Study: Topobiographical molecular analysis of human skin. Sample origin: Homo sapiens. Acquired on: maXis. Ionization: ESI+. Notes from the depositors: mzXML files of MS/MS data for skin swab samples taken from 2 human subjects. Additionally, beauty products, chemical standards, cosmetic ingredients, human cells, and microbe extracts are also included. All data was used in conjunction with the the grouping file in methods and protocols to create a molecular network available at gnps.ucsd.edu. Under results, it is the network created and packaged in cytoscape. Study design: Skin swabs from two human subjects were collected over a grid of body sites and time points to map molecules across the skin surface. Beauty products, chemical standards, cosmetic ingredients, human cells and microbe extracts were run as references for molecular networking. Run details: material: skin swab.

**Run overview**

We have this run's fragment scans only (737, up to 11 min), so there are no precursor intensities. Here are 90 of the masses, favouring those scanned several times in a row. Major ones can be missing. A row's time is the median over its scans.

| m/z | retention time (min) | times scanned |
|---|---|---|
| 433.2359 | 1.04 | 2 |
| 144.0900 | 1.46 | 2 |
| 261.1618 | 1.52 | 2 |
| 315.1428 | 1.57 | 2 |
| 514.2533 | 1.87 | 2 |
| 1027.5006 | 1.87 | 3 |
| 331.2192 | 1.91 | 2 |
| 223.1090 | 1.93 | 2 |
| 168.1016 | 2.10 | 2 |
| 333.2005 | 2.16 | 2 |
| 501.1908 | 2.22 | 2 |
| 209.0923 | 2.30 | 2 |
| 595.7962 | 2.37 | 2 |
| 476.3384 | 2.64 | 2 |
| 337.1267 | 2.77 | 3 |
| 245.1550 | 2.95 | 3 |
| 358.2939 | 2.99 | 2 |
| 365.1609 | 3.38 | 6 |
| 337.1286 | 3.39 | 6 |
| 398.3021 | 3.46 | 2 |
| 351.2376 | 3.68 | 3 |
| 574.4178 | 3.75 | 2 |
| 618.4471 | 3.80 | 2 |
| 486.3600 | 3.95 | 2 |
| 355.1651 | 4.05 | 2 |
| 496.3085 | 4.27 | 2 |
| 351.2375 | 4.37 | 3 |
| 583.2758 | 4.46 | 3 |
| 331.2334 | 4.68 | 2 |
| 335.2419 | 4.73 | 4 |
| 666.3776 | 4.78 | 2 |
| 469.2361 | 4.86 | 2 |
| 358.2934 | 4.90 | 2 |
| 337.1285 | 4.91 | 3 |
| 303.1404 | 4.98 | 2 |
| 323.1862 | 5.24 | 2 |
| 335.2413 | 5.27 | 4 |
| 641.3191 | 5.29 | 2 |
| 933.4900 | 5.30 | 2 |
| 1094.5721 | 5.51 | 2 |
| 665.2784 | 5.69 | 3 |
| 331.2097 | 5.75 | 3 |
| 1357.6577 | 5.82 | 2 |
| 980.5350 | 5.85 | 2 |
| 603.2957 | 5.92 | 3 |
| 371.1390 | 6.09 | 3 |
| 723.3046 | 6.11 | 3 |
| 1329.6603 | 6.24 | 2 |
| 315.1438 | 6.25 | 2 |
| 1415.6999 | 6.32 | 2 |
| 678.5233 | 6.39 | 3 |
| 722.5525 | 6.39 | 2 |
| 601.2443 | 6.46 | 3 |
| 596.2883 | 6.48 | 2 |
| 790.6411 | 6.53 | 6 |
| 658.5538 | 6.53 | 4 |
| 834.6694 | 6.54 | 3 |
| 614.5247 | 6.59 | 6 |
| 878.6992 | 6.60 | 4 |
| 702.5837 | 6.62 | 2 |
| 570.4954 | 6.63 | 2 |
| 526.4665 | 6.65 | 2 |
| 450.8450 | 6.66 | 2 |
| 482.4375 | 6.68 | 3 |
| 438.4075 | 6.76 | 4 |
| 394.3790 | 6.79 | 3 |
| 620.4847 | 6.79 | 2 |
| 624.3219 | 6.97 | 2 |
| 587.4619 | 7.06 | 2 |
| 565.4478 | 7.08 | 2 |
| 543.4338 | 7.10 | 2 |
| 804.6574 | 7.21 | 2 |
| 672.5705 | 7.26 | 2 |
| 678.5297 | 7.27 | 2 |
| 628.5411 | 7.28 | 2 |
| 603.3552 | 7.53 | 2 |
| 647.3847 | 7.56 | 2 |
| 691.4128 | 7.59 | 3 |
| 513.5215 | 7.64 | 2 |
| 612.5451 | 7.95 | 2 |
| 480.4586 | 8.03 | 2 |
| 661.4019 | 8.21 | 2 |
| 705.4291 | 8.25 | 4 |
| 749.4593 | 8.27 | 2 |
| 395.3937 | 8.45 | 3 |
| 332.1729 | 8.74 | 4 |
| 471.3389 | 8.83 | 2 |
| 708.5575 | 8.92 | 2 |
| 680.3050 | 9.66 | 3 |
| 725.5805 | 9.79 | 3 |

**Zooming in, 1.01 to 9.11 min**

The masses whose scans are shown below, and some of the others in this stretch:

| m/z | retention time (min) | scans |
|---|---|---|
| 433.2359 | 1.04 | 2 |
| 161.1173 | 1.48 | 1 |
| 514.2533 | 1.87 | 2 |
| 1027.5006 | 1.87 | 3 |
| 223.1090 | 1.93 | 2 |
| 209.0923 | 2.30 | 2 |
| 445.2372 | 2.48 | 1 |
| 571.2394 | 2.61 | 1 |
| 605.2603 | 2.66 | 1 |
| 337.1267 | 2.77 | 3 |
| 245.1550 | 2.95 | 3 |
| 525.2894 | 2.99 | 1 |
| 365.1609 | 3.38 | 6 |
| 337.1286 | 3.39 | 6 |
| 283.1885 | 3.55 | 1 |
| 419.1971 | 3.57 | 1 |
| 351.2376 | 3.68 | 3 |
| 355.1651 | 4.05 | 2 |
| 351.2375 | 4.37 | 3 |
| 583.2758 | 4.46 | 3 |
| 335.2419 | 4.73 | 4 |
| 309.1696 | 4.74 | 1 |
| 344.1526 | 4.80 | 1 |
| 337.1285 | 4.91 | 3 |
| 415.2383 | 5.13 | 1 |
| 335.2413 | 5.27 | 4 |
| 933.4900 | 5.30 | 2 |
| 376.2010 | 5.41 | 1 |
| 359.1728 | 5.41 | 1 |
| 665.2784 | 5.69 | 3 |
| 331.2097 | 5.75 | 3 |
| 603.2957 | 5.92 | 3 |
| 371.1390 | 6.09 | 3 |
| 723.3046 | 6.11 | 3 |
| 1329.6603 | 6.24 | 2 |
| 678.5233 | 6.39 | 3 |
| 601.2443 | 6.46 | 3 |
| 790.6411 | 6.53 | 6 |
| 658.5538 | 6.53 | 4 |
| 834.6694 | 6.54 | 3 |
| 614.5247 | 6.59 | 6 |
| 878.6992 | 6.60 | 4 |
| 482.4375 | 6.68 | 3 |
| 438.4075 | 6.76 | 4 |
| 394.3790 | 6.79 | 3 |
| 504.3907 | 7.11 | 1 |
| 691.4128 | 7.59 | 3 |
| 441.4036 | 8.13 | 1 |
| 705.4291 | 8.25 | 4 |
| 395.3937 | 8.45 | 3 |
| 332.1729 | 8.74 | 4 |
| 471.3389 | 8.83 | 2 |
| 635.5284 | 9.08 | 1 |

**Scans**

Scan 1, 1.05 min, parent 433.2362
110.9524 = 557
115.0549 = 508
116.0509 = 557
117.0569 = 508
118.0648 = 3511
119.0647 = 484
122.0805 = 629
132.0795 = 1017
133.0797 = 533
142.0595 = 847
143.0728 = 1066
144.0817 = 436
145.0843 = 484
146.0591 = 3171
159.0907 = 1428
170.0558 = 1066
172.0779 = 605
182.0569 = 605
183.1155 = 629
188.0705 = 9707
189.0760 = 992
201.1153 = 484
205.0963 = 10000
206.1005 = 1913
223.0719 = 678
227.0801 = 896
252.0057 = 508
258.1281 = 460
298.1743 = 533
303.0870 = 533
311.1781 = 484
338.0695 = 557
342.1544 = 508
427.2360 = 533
Ion formula probably C23H33N2O6+. A better scan would help confirm this.
Assigned peaks: 115.0549: C9H7+ | 118.0648: C8H8N+ | 122.0805: C4H12NO3+ | 132.0795: C9H10N+ | 144.0817: C10H10N+ | 145.0843: C7H13O3+ | 146.0591: C9H8NO+ | 159.0907: C10H11N2+ | 183.1155: C14H15+ | 188.0705: C11H10NO2+ | 205.0963: C11H13N2O2+ | 227.0801: C13H11N2O2+ | 303.0870: C16H15O6+

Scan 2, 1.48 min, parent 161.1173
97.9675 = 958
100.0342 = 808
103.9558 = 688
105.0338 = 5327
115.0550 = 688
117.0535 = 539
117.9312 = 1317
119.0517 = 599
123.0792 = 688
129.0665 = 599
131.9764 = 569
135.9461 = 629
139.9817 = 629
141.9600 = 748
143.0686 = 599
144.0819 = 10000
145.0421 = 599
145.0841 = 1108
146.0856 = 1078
Ion formula probably C8H17O3+. This ion alone may not settle the call. Some main peaks are unassigned, so the spectrum may be mixed.

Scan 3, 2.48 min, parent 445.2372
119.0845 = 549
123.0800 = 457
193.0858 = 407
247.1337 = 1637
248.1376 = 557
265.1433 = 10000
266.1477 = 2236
Ion formula probably C22H37O9+.
Assigned peaks: 119.0845: C9H11+ | 123.0800: C8H11O+ | 193.0858: C11H13O3+ | 265.1433: C15H21O4+

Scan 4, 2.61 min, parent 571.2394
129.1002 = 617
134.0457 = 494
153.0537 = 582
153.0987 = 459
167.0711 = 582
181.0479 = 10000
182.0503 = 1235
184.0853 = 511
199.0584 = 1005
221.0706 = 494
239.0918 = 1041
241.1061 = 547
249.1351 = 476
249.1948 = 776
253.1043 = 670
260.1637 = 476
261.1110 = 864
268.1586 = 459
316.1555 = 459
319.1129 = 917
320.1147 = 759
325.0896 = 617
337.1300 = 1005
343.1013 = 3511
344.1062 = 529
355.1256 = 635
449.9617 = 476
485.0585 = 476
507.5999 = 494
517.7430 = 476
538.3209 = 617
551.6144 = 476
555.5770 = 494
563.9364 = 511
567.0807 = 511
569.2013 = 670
Ion formula probably C27H39O13+.
Assigned peaks: 153.0537: C8H9O3+ | 167.0711: C9H11O3+ | 181.0479: C9H9O4+ | 199.0584: C9H11O5+ | 239.0918: C12H15O5+ | 241.1061: C12H17O5+ | 253.1043: C13H17O5+ | 261.1110: C15H17O4+ | 319.1129: C17H19O6+ | 325.0896: C15H17O8+ | 337.1300: C17H21O7+ | 343.1013: C15H19O9+ | 355.1256: C13H23O11+

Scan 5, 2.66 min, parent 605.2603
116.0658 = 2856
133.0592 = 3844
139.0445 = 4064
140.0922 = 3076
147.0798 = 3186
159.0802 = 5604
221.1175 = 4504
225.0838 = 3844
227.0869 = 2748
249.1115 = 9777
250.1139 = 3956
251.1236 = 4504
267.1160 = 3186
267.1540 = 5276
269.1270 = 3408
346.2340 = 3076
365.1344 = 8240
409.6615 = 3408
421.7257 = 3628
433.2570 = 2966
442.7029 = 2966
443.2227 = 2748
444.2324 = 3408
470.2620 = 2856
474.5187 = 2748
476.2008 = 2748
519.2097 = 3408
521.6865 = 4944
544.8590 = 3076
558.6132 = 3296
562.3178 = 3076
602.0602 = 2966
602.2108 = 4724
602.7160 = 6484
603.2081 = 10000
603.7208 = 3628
Ion formula probably C29H42NaO12+. This ion alone may not settle the call.

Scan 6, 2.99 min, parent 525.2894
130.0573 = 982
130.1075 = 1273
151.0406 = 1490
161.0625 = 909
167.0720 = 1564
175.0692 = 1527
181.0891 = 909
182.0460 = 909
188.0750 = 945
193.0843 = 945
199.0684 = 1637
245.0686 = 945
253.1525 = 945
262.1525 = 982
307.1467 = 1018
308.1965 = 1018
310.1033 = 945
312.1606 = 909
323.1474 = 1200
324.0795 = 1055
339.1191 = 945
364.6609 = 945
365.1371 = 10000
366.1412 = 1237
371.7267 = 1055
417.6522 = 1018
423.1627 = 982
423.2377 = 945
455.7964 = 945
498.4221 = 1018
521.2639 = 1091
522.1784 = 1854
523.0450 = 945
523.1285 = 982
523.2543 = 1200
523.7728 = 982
Ion formula probably C24H45O12+. This ion alone may not settle the call. Some main peaks are unassigned, so the spectrum may be mixed.

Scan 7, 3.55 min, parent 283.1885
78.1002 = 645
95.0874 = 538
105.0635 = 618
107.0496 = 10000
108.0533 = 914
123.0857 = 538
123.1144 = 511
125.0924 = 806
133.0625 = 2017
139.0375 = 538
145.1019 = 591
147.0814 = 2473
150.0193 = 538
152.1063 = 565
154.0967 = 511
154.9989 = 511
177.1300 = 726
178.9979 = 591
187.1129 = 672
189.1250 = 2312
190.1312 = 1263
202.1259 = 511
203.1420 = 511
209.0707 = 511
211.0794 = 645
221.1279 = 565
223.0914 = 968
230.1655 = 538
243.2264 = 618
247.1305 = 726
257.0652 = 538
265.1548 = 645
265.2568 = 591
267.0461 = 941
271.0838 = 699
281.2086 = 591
Ion formula probably C16H27O4+. A better scan would help confirm this.
Assigned peaks: 107.0496: C7H7O+ | 123.1144: C9H15+ | 133.0625: C9H9O+ | 139.0375: C7H7O3+ | 145.1019: C11H13+ | 147.0814: C10H11O+ | 189.1250: C13H17O+ | 203.1420: C14H19O+

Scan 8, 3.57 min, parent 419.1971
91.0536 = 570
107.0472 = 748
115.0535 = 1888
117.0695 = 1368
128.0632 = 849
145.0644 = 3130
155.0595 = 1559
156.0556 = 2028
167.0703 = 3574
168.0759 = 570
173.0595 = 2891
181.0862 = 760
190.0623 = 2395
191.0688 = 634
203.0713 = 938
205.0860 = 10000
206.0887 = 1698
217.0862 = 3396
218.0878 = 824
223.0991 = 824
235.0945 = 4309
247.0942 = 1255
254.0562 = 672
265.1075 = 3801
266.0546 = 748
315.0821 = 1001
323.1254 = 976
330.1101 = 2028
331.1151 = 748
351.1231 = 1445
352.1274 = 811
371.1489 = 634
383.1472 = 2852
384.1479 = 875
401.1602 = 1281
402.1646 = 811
Reads as metal adduct ion.

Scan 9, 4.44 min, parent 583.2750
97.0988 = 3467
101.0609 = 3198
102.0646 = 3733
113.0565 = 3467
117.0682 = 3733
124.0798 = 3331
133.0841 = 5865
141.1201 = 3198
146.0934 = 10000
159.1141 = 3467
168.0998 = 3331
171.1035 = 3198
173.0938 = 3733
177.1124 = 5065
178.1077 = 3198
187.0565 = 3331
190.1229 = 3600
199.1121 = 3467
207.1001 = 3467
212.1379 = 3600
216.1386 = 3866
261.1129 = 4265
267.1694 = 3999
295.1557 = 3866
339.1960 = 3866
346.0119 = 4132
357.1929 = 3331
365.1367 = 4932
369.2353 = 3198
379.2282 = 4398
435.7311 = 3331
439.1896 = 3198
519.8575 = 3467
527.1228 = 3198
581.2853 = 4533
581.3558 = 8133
Ion formula probably C38H40NaO4+. This ion alone may not settle the call.

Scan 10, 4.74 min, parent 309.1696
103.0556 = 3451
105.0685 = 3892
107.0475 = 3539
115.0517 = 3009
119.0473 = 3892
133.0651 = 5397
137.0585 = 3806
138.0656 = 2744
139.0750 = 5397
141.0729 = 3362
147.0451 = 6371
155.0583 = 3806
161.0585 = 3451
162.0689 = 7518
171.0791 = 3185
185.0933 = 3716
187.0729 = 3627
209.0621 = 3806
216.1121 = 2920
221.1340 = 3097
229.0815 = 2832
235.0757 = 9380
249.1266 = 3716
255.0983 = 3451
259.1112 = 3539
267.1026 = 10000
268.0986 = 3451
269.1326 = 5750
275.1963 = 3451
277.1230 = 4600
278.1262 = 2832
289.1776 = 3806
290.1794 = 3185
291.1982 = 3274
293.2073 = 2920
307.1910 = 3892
Ion formula probably C17H25O5+. Some main peaks are unassigned, so the spectrum may be mixed.

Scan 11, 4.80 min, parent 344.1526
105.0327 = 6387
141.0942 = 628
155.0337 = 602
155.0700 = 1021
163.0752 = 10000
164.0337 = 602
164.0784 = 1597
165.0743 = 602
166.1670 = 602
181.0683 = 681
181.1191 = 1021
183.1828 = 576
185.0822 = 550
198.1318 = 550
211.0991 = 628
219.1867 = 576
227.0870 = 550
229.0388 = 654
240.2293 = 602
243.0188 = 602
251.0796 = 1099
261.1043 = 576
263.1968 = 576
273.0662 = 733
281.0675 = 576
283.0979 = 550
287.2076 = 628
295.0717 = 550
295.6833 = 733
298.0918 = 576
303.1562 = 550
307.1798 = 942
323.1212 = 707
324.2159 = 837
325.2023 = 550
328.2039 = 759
Ion formula probably C19H22NO5+.
Assigned peaks: 105.0327: C7H5O+ | 155.0337: C7H7O4+ | 155.0700: C8H11O3+ | 163.0752: C10H11O2+ | 164.0337: C8H6NO3+ | 165.0743: C6H13O5+ | 181.1191: C11H17O2+ | 283.0979: C17H15O4+ loss of C2H7NO

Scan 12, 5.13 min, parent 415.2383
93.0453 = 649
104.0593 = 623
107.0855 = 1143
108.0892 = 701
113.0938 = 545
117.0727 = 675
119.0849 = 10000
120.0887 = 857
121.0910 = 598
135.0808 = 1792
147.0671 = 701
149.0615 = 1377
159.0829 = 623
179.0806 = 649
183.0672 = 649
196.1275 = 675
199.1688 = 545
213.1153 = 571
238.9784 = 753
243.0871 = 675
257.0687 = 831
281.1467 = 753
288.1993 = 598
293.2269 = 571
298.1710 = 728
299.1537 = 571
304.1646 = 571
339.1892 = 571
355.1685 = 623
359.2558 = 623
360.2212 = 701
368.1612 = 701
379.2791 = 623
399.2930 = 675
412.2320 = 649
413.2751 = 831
Ion formula probably C27H31N2O2+. A better scan would help confirm this.
Assigned peaks: 93.0453: C5H5N2+ | 107.0855: C8H11+ | 113.0938: C7H13O+ | 119.0849: C9H11+ | 135.0808: C9H11O+ | 179.0806: C9H11N2O2+ | 199.1688: C12H23O2+ | 257.0687: C17H9N2O+ | 299.1537: C21H19N2+ | 304.1646: C21H22NO+ | 355.1685: C25H23O2+ loss of C2H8N2

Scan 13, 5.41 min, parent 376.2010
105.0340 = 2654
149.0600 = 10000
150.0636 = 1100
Likely formula C17H26O8 ([M+NH4]+, ion C17H30NO8+). Class: Benzene and substituted derivatives.
Candidates for C17H26O8 [M+NH4]+, with the chance of each: 0.11 O=C(OCCOCCOCCOCCOCCOO)c1ccccc1 (in silico) | 0.89 not listed
Assigned peaks: 105.0340: C7H5O+ | 149.0600: C9H9O2+

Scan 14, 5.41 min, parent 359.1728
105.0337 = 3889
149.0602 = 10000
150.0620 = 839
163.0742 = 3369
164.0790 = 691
Elutes with scan 13, and the two masses fit one molecule, C17H26O8, as [M+NH4]+ there and [M+H]+ here. That would make the ion C17H27O8+.
Assigned peaks: 105.0337: C7H5O+ | 149.0602: C9H9O2+ | 163.0742: C10H11O2+

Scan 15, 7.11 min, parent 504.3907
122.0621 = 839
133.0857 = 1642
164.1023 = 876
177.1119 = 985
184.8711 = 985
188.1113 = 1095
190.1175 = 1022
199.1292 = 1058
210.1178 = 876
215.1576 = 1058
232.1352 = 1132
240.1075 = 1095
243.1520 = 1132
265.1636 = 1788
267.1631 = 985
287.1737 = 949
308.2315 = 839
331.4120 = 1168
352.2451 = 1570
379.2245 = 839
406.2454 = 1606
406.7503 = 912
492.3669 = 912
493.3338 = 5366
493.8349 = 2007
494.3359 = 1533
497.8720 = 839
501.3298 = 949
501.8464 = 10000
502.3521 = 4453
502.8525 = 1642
Ion formula probably C25H55NNaO7+. This ion alone may not settle the call. Some main peaks are unassigned, so the spectrum may be mixed.

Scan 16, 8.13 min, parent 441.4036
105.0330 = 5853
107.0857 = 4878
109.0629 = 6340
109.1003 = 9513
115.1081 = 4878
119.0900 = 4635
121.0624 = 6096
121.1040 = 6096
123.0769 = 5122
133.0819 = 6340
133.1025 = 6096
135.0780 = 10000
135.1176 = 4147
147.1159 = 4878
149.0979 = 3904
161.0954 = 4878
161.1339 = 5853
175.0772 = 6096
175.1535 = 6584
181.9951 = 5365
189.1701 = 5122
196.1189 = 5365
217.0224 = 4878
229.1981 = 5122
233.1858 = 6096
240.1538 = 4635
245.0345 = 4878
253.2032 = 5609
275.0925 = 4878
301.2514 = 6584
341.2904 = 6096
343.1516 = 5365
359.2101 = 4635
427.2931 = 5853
Ion formula probably C31H53O+. A better scan would help confirm this.

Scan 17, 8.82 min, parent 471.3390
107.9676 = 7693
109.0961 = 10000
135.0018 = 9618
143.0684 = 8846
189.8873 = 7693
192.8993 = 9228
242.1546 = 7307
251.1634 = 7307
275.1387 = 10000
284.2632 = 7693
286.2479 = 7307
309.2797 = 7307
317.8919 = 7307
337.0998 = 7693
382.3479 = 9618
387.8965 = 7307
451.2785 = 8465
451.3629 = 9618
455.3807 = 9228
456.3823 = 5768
Ion formula probably C28H48NaO4+. This ion alone may not settle the call.

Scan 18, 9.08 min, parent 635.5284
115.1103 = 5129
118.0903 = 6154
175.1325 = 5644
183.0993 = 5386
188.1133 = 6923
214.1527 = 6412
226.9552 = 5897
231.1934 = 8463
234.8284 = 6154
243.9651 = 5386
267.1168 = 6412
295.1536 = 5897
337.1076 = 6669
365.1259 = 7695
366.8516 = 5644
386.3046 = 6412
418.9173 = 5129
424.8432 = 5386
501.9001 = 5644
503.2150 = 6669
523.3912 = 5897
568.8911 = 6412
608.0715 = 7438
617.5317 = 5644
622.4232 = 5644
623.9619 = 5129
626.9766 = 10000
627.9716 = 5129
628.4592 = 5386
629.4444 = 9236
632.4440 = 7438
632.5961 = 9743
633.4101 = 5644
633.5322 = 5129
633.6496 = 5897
Ion formula probably C39H71O6+. A better scan would help confirm this.

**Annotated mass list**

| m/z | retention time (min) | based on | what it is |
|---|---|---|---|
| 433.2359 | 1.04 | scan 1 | tentatively C23H33N2O6+ |
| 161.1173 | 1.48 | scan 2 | tentatively C8H17O3+ (the spectrum may be mixed) |
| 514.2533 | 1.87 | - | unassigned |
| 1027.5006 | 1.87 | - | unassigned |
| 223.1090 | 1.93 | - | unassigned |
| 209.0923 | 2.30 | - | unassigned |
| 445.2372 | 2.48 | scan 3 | tentatively C22H37O9+ |
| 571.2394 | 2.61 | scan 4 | tentatively C27H39O13+ |
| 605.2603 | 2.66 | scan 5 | tentatively C29H42NaO12+ |
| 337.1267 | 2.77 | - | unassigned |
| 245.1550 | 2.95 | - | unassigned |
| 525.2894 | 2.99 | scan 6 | tentatively C24H45O12+ (the spectrum may be mixed) |
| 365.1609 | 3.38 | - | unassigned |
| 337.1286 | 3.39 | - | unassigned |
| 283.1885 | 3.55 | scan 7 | tentatively C16H27O4+ |
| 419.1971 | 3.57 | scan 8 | probably a metal adduct ion |
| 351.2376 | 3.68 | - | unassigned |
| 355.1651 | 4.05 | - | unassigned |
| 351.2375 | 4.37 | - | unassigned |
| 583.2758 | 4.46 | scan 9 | tentatively C38H40NaO4+ |
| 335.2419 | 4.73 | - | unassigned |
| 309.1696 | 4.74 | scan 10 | tentatively C17H25O5+ (the spectrum may be mixed) |
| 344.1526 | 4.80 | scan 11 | tentatively C19H22NO5+ |
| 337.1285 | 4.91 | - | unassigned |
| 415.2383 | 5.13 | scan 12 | tentatively C27H31N2O2+ |
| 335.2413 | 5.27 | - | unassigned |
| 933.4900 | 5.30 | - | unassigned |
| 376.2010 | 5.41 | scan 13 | probably C17H26O8 [M+NH4]+ |
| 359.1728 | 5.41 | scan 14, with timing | probably [M+H]+ of the molecule that gives 376.2010 (C17H26O8) |
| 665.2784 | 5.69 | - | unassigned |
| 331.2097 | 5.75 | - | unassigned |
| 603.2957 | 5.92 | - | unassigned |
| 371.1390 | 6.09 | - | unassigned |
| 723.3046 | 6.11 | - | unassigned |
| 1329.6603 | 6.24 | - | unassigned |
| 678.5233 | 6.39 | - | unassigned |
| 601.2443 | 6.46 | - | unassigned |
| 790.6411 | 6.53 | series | likely an ethoxylated polymer, in a series with steps of C2H4O |
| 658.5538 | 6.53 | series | likely an ethoxylated polymer, in a series with steps of C2H4O |
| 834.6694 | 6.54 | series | likely an ethoxylated polymer, in a series with steps of C2H4O |
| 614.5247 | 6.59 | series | likely an ethoxylated polymer, in a series with steps of C2H4O |
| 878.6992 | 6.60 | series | likely an ethoxylated polymer, in a series with steps of C2H4O |
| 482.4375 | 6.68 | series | likely an ethoxylated polymer, in a series with steps of C2H4O |
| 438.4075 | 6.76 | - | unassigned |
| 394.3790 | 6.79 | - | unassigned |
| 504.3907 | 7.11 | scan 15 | tentatively C25H55NNaO7+ (the spectrum may be mixed) |
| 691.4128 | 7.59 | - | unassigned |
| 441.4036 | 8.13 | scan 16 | tentatively C31H53O+ |
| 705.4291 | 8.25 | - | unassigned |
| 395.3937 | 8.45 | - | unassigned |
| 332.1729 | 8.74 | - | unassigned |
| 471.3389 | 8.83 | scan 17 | tentatively C28H48NaO4+ |
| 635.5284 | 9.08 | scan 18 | tentatively C39H71O6+ |

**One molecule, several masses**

- At 5.41 min, 2 masses probably come from one molecule, C17H26O8: 376.2010 [M+NH4]+ and 359.1728 [M+H]+.